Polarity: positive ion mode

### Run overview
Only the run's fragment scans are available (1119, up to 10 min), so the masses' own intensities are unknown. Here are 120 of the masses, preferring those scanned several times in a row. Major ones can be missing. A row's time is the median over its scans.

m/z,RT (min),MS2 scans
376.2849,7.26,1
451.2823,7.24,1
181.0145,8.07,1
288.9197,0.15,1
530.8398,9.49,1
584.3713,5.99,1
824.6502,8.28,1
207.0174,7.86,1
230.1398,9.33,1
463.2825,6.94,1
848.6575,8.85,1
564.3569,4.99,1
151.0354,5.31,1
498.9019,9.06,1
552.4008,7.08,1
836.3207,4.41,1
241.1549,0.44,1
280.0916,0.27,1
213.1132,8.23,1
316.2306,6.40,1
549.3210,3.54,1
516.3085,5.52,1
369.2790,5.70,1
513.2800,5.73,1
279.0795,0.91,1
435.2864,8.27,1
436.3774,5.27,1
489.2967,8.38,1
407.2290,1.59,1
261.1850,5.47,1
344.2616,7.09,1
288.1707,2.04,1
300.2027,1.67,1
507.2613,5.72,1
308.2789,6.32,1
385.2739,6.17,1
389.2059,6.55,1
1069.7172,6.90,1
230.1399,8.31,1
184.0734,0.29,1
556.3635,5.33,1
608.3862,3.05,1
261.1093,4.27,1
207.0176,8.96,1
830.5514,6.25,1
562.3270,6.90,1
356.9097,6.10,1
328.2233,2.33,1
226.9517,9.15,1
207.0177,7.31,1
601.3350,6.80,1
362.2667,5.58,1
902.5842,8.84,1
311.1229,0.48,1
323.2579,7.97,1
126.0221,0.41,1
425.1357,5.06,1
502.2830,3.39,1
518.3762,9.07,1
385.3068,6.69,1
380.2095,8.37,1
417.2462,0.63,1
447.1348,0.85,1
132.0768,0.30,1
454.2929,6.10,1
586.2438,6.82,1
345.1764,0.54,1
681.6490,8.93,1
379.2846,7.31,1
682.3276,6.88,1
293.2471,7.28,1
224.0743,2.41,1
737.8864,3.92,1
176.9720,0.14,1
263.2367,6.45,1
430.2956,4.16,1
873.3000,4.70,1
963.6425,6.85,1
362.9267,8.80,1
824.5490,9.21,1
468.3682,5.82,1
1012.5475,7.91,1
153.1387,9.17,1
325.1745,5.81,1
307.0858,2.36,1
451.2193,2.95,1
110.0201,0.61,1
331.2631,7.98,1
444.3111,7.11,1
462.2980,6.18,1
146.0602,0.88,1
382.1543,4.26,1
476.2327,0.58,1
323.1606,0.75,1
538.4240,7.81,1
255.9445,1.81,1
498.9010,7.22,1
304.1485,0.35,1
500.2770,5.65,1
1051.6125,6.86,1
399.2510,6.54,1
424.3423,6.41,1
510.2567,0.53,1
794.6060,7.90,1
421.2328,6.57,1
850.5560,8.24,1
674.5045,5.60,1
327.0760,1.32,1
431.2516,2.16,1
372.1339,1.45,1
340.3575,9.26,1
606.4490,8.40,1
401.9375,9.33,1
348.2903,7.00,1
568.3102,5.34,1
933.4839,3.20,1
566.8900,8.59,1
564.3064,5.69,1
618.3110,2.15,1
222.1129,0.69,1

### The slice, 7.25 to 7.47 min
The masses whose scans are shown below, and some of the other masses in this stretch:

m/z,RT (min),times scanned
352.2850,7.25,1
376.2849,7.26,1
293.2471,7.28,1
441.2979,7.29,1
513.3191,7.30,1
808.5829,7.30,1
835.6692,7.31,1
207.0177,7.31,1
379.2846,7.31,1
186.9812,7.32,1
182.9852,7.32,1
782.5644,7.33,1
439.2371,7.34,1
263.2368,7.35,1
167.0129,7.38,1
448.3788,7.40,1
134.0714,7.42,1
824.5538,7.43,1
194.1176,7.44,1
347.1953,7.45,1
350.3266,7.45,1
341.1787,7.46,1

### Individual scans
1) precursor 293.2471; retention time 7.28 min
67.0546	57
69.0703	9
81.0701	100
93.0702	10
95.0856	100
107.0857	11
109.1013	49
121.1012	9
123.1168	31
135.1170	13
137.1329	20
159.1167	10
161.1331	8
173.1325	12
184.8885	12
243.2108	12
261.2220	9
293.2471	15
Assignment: A weak lead: FA 18:3 methyl ester, C19H32O2, [M+H]+. Confidence 0.83.
Assigned peaks:
293.2471 C19H33O2+ precursor
261.2220 C18H29O+ loss of CH4O
243.2108 C18H27+
161.1331 C12H17+ loss of C7H16O2
159.1167 C12H15+
137.1329 C10H17+ loss of C9H16O2
135.1170 C10H15+ loss of C9H18O2
123.1168 C9H15+ loss of C10H18O2
121.1012 C9H13+ loss of C10H20O2
109.1013 C8H13+ loss of C11H20O2
107.0857 C8H11+ loss of C11H22O2
95.0856 C7H11+ loss of C12H22O2
93.0702 C7H9+
81.0701 C6H9+
69.0703 C5H9+
67.0546 C5H7+

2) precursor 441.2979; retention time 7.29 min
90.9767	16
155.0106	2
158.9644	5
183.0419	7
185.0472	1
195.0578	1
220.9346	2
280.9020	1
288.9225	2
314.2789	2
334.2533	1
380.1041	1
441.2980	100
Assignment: Ion formula probably C26H42NaO4+. A better scan would help confirm this.

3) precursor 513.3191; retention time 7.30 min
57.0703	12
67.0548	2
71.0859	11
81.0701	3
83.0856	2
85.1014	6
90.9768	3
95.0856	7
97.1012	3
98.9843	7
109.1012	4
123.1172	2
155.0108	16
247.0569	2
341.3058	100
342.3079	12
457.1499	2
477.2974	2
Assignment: Probably LPG 18:0, C24H49O9P, as [M+H]+. Confidence 0.71.
Assigned peaks:
341.3058 C21H41O3+ loss of C3H9O6P
155.0108 C3H8O5P+
98.9843 H4O4P+
95.0856 C7H11+
85.1014 C6H13+
71.0859 C5H11+
57.0703 C4H9+

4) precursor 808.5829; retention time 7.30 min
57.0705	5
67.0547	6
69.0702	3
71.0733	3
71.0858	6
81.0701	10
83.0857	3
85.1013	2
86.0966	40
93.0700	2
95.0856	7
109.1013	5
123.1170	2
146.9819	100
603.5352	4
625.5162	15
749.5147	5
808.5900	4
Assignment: Ion C44H84NNaO8P+, likely [M+Na]+ of C44H84NO8P; structure open. Confidence 0.73. Class: Glycerophospholipids.
Assigned peaks:
808.5900 C44H84NNaO8P+ precursor
146.9819 C2H5NaO4P+
109.1013 C8H13+
95.0856 C7H11+
86.0966 C5H12N+
81.0701 C6H9+
71.0858 C5H11+
67.0547 C5H7+
57.0705 C4H9+

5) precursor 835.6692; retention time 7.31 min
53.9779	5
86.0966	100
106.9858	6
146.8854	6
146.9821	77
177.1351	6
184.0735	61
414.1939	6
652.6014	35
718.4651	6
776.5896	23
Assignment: Ion formula probably C47H93N2NaO6P+. Confidence 0.60.
Assigned peaks:
146.9821 C2H5NaO4P+
106.9858 C2N2NaO2+
86.0966 C5H12N+

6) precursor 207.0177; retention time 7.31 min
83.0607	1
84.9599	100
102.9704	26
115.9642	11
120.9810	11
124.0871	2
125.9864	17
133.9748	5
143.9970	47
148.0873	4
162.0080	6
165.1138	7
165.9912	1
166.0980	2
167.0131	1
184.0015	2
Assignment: Likely inorganic or metal-containing ion. Confidence 0.80.

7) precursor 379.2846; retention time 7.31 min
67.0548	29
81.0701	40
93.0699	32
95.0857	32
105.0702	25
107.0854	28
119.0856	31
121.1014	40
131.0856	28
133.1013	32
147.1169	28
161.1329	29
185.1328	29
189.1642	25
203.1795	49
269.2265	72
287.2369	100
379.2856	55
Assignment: Ion C23H39O4+, likely [M+H]+ of C23H38O4; structure open. Confidence 0.99.
Assigned peaks:
379.2856 C23H39O4+ precursor
287.2369 C20H31O+ loss of C3H8O3
269.2265 C20H29+
203.1795 C15H23+ loss of C8H16O4
189.1642 C14H21+ loss of C9H18O4
185.1328 C14H17+
161.1329 C12H17+
147.1169 C11H15+
133.1013 C10H13+
131.0856 C10H11+
121.1014 C9H13+
119.0856 C9H11+
107.0854 C8H11+
105.0702 C8H9+
95.0857 C7H11+
93.0699 C7H9+
81.0701 C6H9+
67.0548 C5H7+

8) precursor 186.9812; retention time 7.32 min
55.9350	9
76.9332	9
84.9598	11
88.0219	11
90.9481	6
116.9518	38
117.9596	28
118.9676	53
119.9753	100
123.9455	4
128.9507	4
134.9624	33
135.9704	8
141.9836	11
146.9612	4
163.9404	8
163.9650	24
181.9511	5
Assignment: Likely inorganic or metal-containing ion. Confidence 0.80.

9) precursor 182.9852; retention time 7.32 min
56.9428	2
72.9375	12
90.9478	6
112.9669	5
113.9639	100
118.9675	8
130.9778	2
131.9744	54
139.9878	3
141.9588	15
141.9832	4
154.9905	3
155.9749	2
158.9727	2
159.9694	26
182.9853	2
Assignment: Likely inorganic or metal-containing ion. Confidence 0.80.

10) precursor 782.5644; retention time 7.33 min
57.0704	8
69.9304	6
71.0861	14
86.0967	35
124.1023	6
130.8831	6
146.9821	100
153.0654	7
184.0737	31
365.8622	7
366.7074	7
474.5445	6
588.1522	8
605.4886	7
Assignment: Ion formula probably C42H82NNaO8P+. A better scan would help confirm this. Confidence 0.79.
Assigned peaks:
146.9821 C2H5NaO4P+
86.0967 C5H12N+
71.0861 C5H11+
57.0704 C4H9+

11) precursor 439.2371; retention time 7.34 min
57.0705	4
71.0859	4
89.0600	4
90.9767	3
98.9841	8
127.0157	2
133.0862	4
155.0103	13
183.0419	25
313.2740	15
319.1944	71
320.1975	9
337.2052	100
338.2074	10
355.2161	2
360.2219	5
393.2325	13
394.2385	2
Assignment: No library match. Formula candidates: C20H41O6P2+, score 0.32. Mass differences fit CH2O2 to 393.2325.

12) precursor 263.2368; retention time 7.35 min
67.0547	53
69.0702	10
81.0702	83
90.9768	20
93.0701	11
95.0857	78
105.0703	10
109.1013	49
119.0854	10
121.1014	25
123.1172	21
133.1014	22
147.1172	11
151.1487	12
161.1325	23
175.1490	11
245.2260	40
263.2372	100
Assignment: The ion is C18H31O+. Confidence 1.00. Class: Fatty Acyls.
Assigned peaks:
263.2372 C18H31O+ precursor
245.2260 C18H29+ loss of H2O
175.1490 C13H19+ loss of C5H12O
161.1325 C12H17+ loss of C6H14O
151.1487 C11H19+ loss of C7H12O
147.1172 C11H15+ loss of C7H16O
133.1014 C10H13+ loss of C8H18O
123.1172 C9H15+ loss of C9H16O
121.1014 C9H13+ loss of C9H18O
119.0854 C9H11+ loss of C9H20O
109.1013 C8H13+ loss of C10H18O
105.0703 C8H9+ loss of C10H22O
95.0857 C7H11+ loss of C11H20O
93.0701 C7H9+ loss of C11H22O
81.0702 C6H9+ loss of C12H22O
69.0702 C5H9+ loss of C13H22O
67.0547 C5H7+ loss of C13H24O

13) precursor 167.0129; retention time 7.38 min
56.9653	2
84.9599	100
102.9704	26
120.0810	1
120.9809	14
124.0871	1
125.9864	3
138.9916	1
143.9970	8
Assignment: Likely inorganic or metal-containing ion. Confidence 0.80.

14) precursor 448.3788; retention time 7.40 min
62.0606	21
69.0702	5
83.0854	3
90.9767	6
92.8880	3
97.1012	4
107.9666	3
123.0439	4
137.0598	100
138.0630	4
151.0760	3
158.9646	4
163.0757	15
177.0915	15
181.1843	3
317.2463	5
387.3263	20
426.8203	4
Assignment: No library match. Formula candidates: C28H50NO3+, score 0.78. The first would be C28H49NO3 as [M+H]+. If C28H50NO3+: peaks explained: 387.3263 C26H43O2+, 177.0915 C11H13O2+, 163.0757 C10H11O2+, 137.0598 C8H9O2+, 123.0439 C7H7O2+, 97.1012 C7H13+, 69.0702 C5H9+, 62.0606 C2H8NO+.

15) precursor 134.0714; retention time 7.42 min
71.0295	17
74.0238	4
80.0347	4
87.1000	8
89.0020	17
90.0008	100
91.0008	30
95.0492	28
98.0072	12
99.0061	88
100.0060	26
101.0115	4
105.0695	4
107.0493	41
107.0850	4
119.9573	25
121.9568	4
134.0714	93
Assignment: Ion formula probably C7H8N3+. A better scan would help confirm this. Some main peaks are unassigned, so the spectrum may be mixed.

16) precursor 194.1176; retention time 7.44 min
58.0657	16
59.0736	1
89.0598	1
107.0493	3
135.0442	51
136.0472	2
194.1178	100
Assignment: [M]+ of C11H16NO2; best candidate, uncertain: (4-carboxyphenyl)methyl-trimethylazanium, C[N+](C)(C)Cc1ccc(C(=O)O)cc1. Confidence 0.58.
Assigned peaks:
194.1178 C11H16NO2+ precursor
135.0442 C8H7O2+ loss of C3H9N
107.0493 C7H7O+ loss of C4H9NO
58.0657 C3H8N+ loss of C8H8O2
Candidates for C11H16NO2 [M]+, with the chance of each:
58% (4-carboxyphenyl)methyl-trimethylazanium, C[N+](C)(C)Cc1ccc(C(=O)O)cc1
6% (3-carboxyphenyl)methyl-trimethylazanium, C[N+](C)(C)Cc1cccc(C(=O)O)c1
36% not listed

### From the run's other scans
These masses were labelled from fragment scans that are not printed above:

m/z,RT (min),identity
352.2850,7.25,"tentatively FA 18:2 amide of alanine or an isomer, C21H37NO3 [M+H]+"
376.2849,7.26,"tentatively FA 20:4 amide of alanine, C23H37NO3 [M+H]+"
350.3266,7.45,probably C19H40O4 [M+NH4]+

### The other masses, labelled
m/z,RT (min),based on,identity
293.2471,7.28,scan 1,"tentatively FA 18:3 methyl ester, C19H32O2 [M+H]+"
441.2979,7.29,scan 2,tentatively C26H42NaO4+
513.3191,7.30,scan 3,"likely LPG 18:0, C24H49O9P [M+H]+"
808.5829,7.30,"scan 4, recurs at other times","probably C44H84NO8P [M+Na]+ (perhaps background, or a peak's tail)"
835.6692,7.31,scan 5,tentatively C47H93N2NaO6P+
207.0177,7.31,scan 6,probably an inorganic or metal-containing ion
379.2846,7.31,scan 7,probably C23H38O4 [M+H]+
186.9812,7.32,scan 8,probably an inorganic or metal-containing ion
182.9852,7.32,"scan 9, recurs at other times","probably an inorganic or metal-containing ion (perhaps background, or a peak's tail)"
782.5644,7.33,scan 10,tentatively C42H82NNaO8P+
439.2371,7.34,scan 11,not assigned
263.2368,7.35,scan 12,C18H31O+
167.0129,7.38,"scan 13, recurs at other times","probably an inorganic or metal-containing ion (perhaps background, or a peak's tail)"
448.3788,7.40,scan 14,not assigned
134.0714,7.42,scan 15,tentatively C7H8N3+ (the spectrum may be mixed)
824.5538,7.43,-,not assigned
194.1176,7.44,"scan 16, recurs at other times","tentatively (4-carboxyphenyl)methyl-trimethylazanium, C11H16NO2 [M]+, usually a lab contaminant (perhaps background, or a peak's tail)"
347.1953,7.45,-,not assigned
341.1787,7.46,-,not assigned